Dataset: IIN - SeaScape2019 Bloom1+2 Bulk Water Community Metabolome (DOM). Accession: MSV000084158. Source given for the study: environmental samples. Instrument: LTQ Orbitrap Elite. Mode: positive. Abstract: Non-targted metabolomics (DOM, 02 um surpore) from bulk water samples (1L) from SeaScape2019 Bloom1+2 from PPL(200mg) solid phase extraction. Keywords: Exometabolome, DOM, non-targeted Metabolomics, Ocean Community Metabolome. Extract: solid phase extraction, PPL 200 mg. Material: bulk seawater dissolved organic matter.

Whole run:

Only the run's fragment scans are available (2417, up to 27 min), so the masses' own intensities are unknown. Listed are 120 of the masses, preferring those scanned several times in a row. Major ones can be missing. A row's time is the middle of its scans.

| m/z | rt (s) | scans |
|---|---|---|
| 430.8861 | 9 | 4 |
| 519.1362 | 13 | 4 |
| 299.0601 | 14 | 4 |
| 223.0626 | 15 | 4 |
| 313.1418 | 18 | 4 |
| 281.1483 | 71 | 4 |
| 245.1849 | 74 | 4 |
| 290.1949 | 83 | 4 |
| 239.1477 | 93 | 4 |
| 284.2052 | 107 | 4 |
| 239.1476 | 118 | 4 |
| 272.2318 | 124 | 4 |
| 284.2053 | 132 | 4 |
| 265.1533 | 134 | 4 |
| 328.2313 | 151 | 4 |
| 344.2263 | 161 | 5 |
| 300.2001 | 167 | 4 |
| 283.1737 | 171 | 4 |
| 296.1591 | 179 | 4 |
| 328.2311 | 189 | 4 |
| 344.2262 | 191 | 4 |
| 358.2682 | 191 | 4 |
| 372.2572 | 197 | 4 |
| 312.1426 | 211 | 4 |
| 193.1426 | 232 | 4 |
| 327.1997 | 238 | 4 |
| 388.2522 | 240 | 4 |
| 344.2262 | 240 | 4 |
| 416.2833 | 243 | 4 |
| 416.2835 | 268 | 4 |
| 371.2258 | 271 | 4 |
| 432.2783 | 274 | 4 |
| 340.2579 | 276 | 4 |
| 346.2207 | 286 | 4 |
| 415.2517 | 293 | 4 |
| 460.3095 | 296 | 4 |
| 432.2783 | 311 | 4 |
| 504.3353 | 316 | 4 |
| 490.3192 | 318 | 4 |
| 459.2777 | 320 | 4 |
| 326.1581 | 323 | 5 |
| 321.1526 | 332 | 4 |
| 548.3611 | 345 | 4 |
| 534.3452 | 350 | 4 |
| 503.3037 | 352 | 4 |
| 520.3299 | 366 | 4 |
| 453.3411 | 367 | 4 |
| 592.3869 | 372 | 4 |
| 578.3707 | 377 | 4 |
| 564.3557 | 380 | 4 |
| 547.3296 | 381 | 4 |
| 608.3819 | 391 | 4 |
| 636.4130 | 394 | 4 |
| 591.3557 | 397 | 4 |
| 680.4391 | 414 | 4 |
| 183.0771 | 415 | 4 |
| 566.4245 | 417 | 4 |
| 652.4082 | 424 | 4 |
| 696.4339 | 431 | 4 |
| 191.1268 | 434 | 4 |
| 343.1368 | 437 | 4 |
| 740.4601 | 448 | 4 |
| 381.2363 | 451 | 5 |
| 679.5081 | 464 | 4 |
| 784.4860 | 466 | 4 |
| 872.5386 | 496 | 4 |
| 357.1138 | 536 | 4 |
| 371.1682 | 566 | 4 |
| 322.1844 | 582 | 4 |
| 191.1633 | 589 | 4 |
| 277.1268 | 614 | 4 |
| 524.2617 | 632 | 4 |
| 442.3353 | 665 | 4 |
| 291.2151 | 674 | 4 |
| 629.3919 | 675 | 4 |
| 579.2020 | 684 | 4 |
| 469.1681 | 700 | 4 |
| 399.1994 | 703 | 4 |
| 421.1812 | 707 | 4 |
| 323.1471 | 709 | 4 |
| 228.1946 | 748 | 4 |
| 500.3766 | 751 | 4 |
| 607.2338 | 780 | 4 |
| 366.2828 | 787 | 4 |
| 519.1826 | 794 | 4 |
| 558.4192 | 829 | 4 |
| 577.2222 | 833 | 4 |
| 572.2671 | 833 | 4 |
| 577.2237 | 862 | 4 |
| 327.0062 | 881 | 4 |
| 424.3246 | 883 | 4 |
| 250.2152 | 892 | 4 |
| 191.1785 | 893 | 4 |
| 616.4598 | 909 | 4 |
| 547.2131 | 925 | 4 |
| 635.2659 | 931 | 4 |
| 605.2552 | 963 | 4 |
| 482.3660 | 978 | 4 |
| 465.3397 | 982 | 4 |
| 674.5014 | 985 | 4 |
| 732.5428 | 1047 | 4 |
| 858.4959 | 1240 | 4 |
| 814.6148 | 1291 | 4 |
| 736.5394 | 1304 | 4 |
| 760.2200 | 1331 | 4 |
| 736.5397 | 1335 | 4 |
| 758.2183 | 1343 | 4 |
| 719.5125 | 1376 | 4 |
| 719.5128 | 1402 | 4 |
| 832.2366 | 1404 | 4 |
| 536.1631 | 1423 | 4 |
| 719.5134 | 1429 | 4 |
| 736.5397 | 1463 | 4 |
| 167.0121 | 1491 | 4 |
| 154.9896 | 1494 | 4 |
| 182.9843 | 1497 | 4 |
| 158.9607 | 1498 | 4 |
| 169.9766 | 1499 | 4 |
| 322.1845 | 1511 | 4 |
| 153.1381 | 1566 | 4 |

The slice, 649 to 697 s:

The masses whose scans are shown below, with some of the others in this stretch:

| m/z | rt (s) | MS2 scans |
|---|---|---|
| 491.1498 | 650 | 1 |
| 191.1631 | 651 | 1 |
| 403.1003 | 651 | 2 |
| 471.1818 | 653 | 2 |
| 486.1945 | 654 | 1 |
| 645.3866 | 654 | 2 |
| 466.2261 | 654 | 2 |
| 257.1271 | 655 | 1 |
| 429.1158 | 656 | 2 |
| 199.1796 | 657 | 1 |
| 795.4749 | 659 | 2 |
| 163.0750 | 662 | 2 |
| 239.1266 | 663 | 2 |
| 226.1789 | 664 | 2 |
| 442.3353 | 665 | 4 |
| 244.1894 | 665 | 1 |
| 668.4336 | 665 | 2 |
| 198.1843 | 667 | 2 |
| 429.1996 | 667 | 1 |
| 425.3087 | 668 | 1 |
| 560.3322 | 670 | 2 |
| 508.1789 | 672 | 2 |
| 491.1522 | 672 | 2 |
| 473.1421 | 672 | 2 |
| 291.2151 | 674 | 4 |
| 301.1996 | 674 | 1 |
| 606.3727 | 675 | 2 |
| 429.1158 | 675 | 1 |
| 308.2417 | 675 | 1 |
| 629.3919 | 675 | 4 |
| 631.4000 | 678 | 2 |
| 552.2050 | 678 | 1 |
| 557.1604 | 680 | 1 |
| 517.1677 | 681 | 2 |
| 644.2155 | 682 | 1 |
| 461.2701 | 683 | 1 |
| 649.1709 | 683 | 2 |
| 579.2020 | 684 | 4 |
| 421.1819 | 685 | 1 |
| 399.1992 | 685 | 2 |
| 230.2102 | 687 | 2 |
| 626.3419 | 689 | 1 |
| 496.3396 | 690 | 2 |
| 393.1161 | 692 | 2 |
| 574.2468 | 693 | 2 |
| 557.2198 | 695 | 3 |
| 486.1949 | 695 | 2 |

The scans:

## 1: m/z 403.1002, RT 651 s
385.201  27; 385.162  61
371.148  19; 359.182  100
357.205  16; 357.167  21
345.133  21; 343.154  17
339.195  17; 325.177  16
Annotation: Best ion formula, uncertain: C20H19O9+. This scan alone may not settle the call.

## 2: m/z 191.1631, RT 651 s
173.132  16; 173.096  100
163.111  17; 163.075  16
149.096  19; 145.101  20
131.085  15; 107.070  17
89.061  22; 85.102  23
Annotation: Best ion formula, uncertain: C10H23O3+. The call may need more than this one scan.

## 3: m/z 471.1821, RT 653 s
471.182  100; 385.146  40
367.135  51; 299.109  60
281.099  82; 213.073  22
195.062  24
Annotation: [M+Na]+ of C20H32O11, probably CC(O)CC(=O)OC(C)CC(=O)OC(C)CC(=O)OC(C)CC(=O)OC(C)CC(=O)O. Confidence 0.78. Class: Carboxylic acids and derivatives.
Peaks:
471.182: C20H32NaO11+ precursor
385.146: C16H26NaO9+
367.135: C16H24NaO8+
299.109: C12H20NaO7+
281.099: C12H18NaO6+
213.073: C8H14NaO5+
195.062: C8H12NaO4+
Candidates for C20H32O11 [M+Na]+, with the chance of each:
CC(O)CC(=O)OC(C)CC(=O)OC(C)CC(=O)OC(C)CC(=O)OC(C)CC(=O)O: 78%
not listed: 22%

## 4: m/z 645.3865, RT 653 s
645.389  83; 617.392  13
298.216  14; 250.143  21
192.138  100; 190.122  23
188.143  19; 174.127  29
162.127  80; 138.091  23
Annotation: Formula candidates: C39H53N2O6+, score 0.64. The first would be C39H52N2O6 as [M+H]+. Under C39H53N2O6+: assigned ions: 617.392 C38H53N2O5+, 298.216 C20H28NO+, 250.143 C14H20NO3+, 192.138 C12H18NO+, 190.122 C12H16NO+, 188.143 C13H18N+, 174.127 C12H16N+, 162.127 C11H16N+, 138.091 C8H12NO+. Precursor loses CO to 617.392.

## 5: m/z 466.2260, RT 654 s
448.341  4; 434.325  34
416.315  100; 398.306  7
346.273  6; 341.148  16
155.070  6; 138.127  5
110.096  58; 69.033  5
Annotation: Elutes with scan 3, and together they fit one molecule, C20H32O11, as [M+Na]+ there and [M+NH4]+ here. The ion is then C20H36NO11+.

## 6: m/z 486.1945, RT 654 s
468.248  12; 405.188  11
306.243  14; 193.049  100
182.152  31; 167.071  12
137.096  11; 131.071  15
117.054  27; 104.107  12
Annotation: Best ion formula, uncertain: C22H32NO11+. This scan alone may not settle the call. Confidence 0.83.
Peaks:
193.049: C10H9O4+
182.152: C11H20NO+
137.096: C9H13O+
131.071: C6H11O3+
117.054: C5H9O3+

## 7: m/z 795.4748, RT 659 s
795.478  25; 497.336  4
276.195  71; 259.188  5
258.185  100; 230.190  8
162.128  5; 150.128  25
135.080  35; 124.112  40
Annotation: Low-mass fragments fit 162.128 C11H16N+, 150.128 C10H16N+, 135.080 C9H11O+, 124.112 C8H14N+.

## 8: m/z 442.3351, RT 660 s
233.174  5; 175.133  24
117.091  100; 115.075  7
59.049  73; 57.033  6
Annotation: [M+NH4]+ of C21H44O8, probably PPG (7), CC(O)COC(C)COC(C)COC(C)COC(C)COC(C)COC(C)CO. Confidence 0.86. Class: Organooxygen compounds.
Peaks:
233.174: C12H25O4+
175.133: C9H19O3+
117.091: C6H13O2+
115.075: C6H11O2+
59.049: C3H7O+
57.033: C3H5O+
Candidates for C21H44O8 [M+NH4]+, with the chance of each:
PPG (7), CC(O)COC(C)COC(C)COC(C)COC(C)COC(C)COC(C)CO: 86%
CC(O)COCC(C)OCC(C)OCC(C)OCC(C)OCC(C)OCC(C)O: 3%
not listed: 11%

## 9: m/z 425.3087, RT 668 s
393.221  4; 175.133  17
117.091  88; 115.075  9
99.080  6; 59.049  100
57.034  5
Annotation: Comes out with scan 8, and the two masses fit one molecule, C21H44O8, as [M+NH4]+ there and [M+H]+ here. [M+H]+ of PPG (7) (C21H44O8); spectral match. O(CC(C)OCC(C)O)C(C)COC(C)COC(C)COC(C)COC(C)CO A positional isomer or stereoisomer could give the same spectrum. Compound class: Organic oxygen compounds > Organooxygen compounds.
Peaks:
175.133: C9H19O3+
117.091: C6H13O2+
115.075: C6H11O2+
99.080: C6H11O+
59.049: C3H7O+
57.034: C3H5O+

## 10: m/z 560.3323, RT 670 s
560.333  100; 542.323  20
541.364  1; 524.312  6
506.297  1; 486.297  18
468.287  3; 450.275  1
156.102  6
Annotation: Precursor loses H2O to 542.323, 2 H2O to 524.312. Low-mass fragments fit 156.102 C8H14NO2+.

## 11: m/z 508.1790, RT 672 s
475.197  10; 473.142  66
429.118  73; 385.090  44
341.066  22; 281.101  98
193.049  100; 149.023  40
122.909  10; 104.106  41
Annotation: Ion formula C24H30NO11+; adduct and structure open. Confidence 0.97.
Peaks:
473.142: C24H25O10+
281.101: C14H17O6+
193.049: C10H9O4+
149.023: C8H5O3+

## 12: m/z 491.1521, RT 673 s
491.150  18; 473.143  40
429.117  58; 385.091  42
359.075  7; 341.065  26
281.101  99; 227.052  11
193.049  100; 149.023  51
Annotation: Ion formula C24H27O11+; adduct and structure open. Confidence 0.99. Class: Carboxylic acids and derivatives.
Peaks:
491.150: C24H27O11+ precursor
473.143: C24H25O10+
429.117: C22H21O9+
385.091: C20H17O8+
359.075: C18H15O8+
341.065: C18H13O7+
281.101: C14H17O6+
193.049: C10H9O4+
149.023: C8H5O3+

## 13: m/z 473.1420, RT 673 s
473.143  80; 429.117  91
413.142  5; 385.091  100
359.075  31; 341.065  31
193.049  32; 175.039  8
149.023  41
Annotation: Ion formula C24H25O10+; adduct and structure open. Confidence 0.96. Class: Carboxylic acids and derivatives.
Peaks:
473.143: C24H25O10+ precursor
429.117: C22H21O9+
385.091: C20H17O8+
359.075: C18H15O8+
341.065: C18H13O7+
193.049: C10H9O4+
175.039: C10H7O3+
149.023: C8H5O3+

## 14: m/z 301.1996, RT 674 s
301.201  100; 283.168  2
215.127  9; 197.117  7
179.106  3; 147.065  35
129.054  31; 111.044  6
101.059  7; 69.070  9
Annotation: Ion formula C16H29O5+; adduct and structure open. Confidence 0.98.
Peaks:
301.201: C16H29O5+ precursor
215.127: C11H19O4+
197.117: C11H17O3+
147.065: C6H11O4+
129.054: C6H9O3+
111.044: C6H7O2+
101.059: C5H9O2+
69.070: C5H9+

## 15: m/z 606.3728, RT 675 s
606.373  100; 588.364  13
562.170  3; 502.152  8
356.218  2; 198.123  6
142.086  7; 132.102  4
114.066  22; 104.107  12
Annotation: Best ion formula, uncertain: C32H52N3O8+. Confidence 0.64.
Peaks:
606.373: C32H52N3O8+ precursor
588.364: C32H50N3O7+
356.218: C17H30N3O5+
198.123: C9H16N3O2+
142.086: C7H12NO2+
132.102: C6H14NO2+
114.066: C4H8N3O+
104.107: C5H14NO+

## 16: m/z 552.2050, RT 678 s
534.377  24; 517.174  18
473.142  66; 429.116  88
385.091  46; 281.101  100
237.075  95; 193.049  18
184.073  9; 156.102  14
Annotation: C26H34NO12+; most likely C26H30O12 as [M+NH4]+. No structure assigned. Confidence 0.98.
Peaks:
473.142: C24H25O10+
281.101: C14H17O6+
237.075: C12H13O5+
193.049: C10H9O4+
156.102: C8H14NO2+
Candidates for C26H30O12 [M+NH4]+, with the chance of each:
O=C(OCCOCCO)c1ccc(C(=O)OCCOC(=O)c2ccc(C(=O)OCCOCCO)cc2)cc1 (in silico): 19%
not listed: 81%

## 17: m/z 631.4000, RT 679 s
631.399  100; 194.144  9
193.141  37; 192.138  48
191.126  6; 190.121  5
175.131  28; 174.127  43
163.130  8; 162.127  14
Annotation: Low-mass fragments fit 174.127 C12H16N+, 162.127 C11H16N+.

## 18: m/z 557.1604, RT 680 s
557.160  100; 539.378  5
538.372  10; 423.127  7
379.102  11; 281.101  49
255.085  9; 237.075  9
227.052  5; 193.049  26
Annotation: Comes out with scan 16, and the two masses fit one molecule, C26H30O12, as [M+NH4]+ there and [M+Na]+ here. That would make the ion C26H30NaO12+.
Peaks:
557.160: C26H30NaO12+ precursor
423.127: C20H23O10+
379.102: C18H19O9+
281.101: C14H17O6+
255.085: C12H15O6+
237.075: C12H13O5+
227.052: C8H12NaO6+
193.049: C10H9O4+
Candidates for C26H30O12 [M+Na]+, with the chance of each:
O=C(OCCOCCO)c1ccc(C(=O)OCCOC(=O)c2ccc(C(=O)OCCOCCO)cc2)cc1 (in silico): 9%
O=C(OCCO)c1ccc(C(=O)OCCOCCOC(=O)c2ccc(C(=O)OCCOCCO)cc2)cc1 (in silico): 7%
not listed: 84%

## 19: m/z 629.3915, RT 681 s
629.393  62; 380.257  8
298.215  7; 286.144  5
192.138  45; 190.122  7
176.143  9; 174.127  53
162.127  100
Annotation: Formula candidates: C39H53N2O5+, score 0.42. Low-mass fragments fit 174.127 C12H16N+, 162.127 C11H16N+.

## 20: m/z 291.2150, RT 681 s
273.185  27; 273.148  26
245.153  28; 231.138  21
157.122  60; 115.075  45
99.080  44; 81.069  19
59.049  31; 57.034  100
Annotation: Tentatively C=CCOCC(C)OCC(C)OCC(C)OCC(C)O or a related isomer (C15H30O5, [M+H]+). Confidence 0.50.
Peaks:
157.122: C9H17O2+
115.075: C6H11O2+
99.080: C6H11O+
81.069: C6H9+
59.049: C3H7O+
57.034: C3H5O+
Candidates for C15H30O5 [M+H]+, with the chance of each:
C=CCOCC(C)OCC(C)OCC(C)OCC(C)O: 37%
2-[2-[2-(2-prop-2-enoxypropoxy)propoxy]propoxy]propan-1-ol, C=CCOC(C)COC(C)COC(C)COC(C)CO: 12%
not listed: 51%

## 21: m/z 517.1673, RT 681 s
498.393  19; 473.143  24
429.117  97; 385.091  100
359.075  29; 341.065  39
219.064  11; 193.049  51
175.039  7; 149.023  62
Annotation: Comes out with scan 16, and together they fit one molecule, C26H30O12, as [M+NH4]+ there and [M+H-H2O]+ here. That would make the ion C26H29O11+.
Peaks:
473.143: C24H25O10+
429.117: C22H21O9+
385.091: C20H17O8+
359.075: C18H15O8+
341.065: C18H13O7+
219.064: C12H11O4+
193.049: C10H9O4+
175.039: C10H7O3+
149.023: C8H5O3+
Candidates for C26H28O11 [M+H]+, with the chance of each:
O=C1OCCOCCOCCOC(=O)c2ccc(cc2)C(=O)OCCOCCOC(=O)c2ccc1cc2 (in silico): 9%
O=C1OCCOCCOCCOCCOC(=O)c2ccc(cc2)C(=O)OCCOC(=O)c2ccc1cc2 (in silico): 3%
not listed: 88%

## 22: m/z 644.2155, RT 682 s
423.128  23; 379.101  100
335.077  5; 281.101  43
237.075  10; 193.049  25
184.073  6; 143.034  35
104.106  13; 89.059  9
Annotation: Ion formula C28H38NO16+; adduct and structure open. Confidence 0.98. Class: Carboxylic acids and derivatives.
Peaks:
423.128: C20H23O10+
379.101: C18H19O9+
281.101: C14H17O6+
237.075: C12H13O5+
193.049: C10H9O4+
143.034: C6H7O4+
89.059: C4H9O2+

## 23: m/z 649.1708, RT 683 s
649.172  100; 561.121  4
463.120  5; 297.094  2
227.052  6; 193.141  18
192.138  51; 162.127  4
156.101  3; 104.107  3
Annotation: Ion formula C28H34NaO16+; adduct and structure open. This ion alone may not settle the call.

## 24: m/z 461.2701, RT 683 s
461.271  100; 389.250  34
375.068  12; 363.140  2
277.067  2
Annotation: C21H42NaO9+; most likely C21H42O9 as [M+Na]+. No structure assigned. Confidence 0.94.
Peaks:
461.271: C21H42NaO9+ precursor
389.250: C18H38NaO7+
Candidates for C21H42O9 [M+Na]+, with the chance of each:
CCCCCCOCCOCCOCCOCCOCCOCCOCCC(=O)O: 46%
CC(O)COC(C)COC(C)COC(C)COC(C)COC(C)COCCC(=O)O: 3%
not listed: 51%

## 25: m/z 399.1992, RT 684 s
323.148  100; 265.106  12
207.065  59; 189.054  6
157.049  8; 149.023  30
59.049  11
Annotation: C20H31O8+; most likely C20H30O8 as [M+H]+. No structure assigned. Confidence 0.94.
Peaks:
323.148: C17H23O6+
265.106: C14H17O5+
207.065: C11H11O4+
189.054: C11H9O3+
157.049: C7H9O4+
149.023: C8H5O3+
59.049: C3H7O+
Candidates for C20H30O8 [M+H]+, with the chance of each:
bis[2-(2-hydroxypropoxy)propyl] benzene-1,4-dicarboxylate, CC(O)COC(C)COC(=O)c1ccc(C(=O)OCC(C)OCC(C)O)cc1: 31%
CC(O)COCC(C)OC(=O)c1ccc(C(=O)OC(C)COCC(C)O)cc1: 12%
bis[3-(3-hydroxypropoxy)propyl] benzene-1,4-dicarboxylate, O=C(OCCCOCCCO)c1ccc(C(=O)OCCCOCCCO)cc1: 4%
not listed: 53%

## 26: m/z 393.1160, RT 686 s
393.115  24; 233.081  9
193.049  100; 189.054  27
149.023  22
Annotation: Best ion formula, uncertain: C19H21O9+. Confidence 0.61.
Peaks:
393.115: C19H21O9+ precursor
233.081: C13H13O4+
193.049: C10H9O4+
189.054: C11H9O3+
149.023: C8H5O3+

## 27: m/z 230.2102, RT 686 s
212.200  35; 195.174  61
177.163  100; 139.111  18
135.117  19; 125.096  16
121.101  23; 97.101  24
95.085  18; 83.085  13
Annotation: Ion formula C13H28NO2+; adduct and structure open. Confidence 0.99.
Peaks:
212.200: C13H26NO+
195.174: C13H23O+
177.163: C13H21+
135.117: C10H15+
125.096: C8H13O+
121.101: C9H13+
97.101: C7H13+
95.085: C7H11+
83.085: C6H11+

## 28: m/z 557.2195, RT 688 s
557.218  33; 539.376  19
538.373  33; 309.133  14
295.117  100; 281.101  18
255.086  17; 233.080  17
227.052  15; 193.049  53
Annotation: Best ion formula, uncertain: C26H37O13+. This ion alone may not settle the call. Confidence 0.61.
Peaks:
557.218: C26H37O13+ precursor
309.133: C16H21O6+
295.117: C15H19O6+
281.101: C14H17O6+
255.086: C12H15O6+
233.080: C13H13O4+
193.049: C10H9O4+

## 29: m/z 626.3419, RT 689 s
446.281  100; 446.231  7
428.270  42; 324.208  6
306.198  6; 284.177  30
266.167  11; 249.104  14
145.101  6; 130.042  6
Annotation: Precursor loses C6H12O6 to 446.281. Low-mass fragments fit 145.101 C11H13+.

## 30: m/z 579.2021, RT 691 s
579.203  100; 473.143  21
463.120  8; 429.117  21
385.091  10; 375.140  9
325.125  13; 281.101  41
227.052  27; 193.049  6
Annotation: C26H36NaO13+; most likely C26H36O13 as [M+Na]+. No structure assigned. This scan alone may not settle the call. Confidence 0.88.
Peaks:
579.203: C26H36NaO13+ precursor
473.143: C24H25O10+
463.120: C20H24NaO11+
375.140: C18H24NaO7+
325.125: C14H22NaO7+
281.101: C14H17O6+
227.052: C8H12NaO6+
193.049: C10H9O4+

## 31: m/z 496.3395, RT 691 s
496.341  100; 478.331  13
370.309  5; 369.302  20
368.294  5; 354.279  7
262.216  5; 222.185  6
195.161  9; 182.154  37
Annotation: Ion formula C31H46NO4+; adduct and structure open. Confidence 0.94.
Peaks:
496.341: C31H46NO4+ precursor
478.331: C31H44NO3+
370.309: C25H40NO+
369.302: C25H39NO+•
368.294: C25H38NO+
354.279: C24H36NO+
262.216: C17H28NO+
222.185: C14H24NO+
182.154: C11H20NO+

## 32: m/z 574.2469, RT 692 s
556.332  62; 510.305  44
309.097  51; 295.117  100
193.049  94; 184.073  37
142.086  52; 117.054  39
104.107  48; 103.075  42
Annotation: Low-mass fragments fit 142.086 C7H12NO2+, 117.054 C5H9O3+, 104.107 C5H14NO+, 103.075 C5H11O2+. Commonly read as 104.107 (choline), though other structures fit.

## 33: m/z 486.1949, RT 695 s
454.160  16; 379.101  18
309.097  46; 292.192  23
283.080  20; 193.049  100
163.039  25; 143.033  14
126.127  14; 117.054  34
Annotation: C22H32NO11+; most likely C22H28O11 as [M+NH4]+. No structure assigned. Confidence 0.87.
Peaks:
283.080: C13H15O7+
193.049: C10H9O4+
163.039: C9H7O3+
143.033: C6H7O4+
117.054: C5H9O3+

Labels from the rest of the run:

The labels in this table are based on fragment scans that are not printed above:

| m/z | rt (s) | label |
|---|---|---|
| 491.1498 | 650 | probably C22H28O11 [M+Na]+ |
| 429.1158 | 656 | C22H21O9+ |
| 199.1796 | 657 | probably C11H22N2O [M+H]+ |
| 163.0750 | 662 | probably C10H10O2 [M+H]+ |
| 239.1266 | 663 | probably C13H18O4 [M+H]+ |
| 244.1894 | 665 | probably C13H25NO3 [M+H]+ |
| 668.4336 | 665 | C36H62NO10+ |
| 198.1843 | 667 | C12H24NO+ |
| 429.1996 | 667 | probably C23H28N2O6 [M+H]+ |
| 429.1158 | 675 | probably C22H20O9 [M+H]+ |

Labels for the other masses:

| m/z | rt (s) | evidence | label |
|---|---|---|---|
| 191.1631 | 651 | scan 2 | tentatively C10H23O3+ |
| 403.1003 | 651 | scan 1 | tentatively C20H19O9+ |
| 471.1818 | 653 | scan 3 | likely CC(O)CC(=O)OC(C)CC(=O)OC(C)CC(=O)OC(C)CC(=O)OC(C)CC(=O)O, C20H32O11 [M+Na]+ |
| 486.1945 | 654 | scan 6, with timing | probably [M+NH4]+ of the molecule that gives 491.1498 (C22H28O11) |
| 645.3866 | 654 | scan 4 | not assigned |
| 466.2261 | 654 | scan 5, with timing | probably [M+NH4]+ of the molecule that gives 471.1818 (C20H32O11) |
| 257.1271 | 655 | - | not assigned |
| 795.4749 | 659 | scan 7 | not assigned |
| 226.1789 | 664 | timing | probably [M+H-H2O]+ of the molecule that gives 244.1894 (C13H25NO3) |
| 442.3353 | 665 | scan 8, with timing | probably [M+NH4]+ of the molecule that gives 425.3087 (putatively PPG (7)), usually a lab contaminant |
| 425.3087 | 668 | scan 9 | putatively PPG (7), C21H44O8 [M+H]+, usually a lab contaminant |
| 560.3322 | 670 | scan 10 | not assigned |
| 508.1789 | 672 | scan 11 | C24H30NO11+ |
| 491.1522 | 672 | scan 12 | C24H27O11+ |
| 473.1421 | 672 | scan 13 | C24H25O10+ |
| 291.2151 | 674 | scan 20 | tentatively C=CCOCC(C)OCC(C)OCC(C)OCC(C)O or an isomer, C15H30O5 [M+H]+, usually a lab contaminant |
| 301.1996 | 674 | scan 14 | C16H29O5+ |
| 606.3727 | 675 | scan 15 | tentatively C32H52N3O8+ |
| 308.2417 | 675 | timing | probably [M+NH4]+ of the molecule that gives 291.2151 (tentatively C=CCOCC(C)OCC(C)OCC(C)OCC(C)O or an isomer), usually a lab contaminant |
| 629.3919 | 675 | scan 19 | not assigned |
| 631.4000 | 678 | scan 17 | not assigned |
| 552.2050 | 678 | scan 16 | probably C26H30O12 [M+NH4]+ |
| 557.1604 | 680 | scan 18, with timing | probably [M+Na]+ of the molecule that gives 552.2050 (C26H30O12) |
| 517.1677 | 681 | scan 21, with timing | probably [M+H-H2O]+ of the molecule that gives 552.2050 (C26H30O12) |
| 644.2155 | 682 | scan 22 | C28H38NO16+ |
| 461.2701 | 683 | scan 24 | probably C21H42O9 [M+Na]+ |
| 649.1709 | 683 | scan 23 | probably C28H34NaO16+ |
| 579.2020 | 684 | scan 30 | probably C26H36O13 [M+Na]+ |
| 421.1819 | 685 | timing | probably [M+Na]+ of the molecule that gives 399.1992 (C20H30O8) |
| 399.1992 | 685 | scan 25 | probably C20H30O8 [M+H]+ |
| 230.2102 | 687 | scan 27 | C13H28NO2+ |
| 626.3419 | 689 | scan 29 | not assigned |
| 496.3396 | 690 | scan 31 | C31H46NO4+ |
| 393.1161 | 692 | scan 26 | tentatively C19H21O9+ |
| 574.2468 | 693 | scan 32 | not assigned |
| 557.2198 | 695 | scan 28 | tentatively C26H37O13+ |
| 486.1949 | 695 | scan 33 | probably C22H28O11 [M+NH4]+ |

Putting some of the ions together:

- At 650 s, 2 masses probably come from one molecule, C22H28O11: 491.1498 [M+Na]+ and 486.1945 [M+NH4]+.
- At 653 s, 2 masses probably come from one molecule, likely CC(O)CC(=O)OC(C)CC(=O)OC(C)CC(=O)OC(C)CC(=O)OC(C)CC(=O)O (C20H32O11): 471.1818 [M+Na]+ and 466.2261 [M+NH4]+.
- At 665 s, 2 masses probably come from one molecule, C13H25NO3: 244.1894 [M+H]+ and 226.1789 [M+H-H2O]+.
- At 668 s, 2 masses probably come from one molecule, putatively PPG (7) (C21H44O8), usually a lab contaminant: 425.3087 [M+H]+ and 442.3353 [M+NH4]+.
- At 674 s, 2 masses probably come from one molecule, tentatively C=CCOCC(C)OCC(C)OCC(C)OCC(C)O or an isomer (C15H30O5), usually a lab contaminant: 291.2151 [M+H]+ and 308.2417 [M+NH4]+.
- At 678 s, 3 masses probably come from one molecule, C26H30O12: 552.2050 [M+NH4]+, 557.1604 [M+Na]+ and 517.1677 [M+H-H2O]+.
- At 685 s, 2 masses probably come from one molecule, C20H30O8: 399.1992 [M+H]+ and 421.1819 [M+Na]+.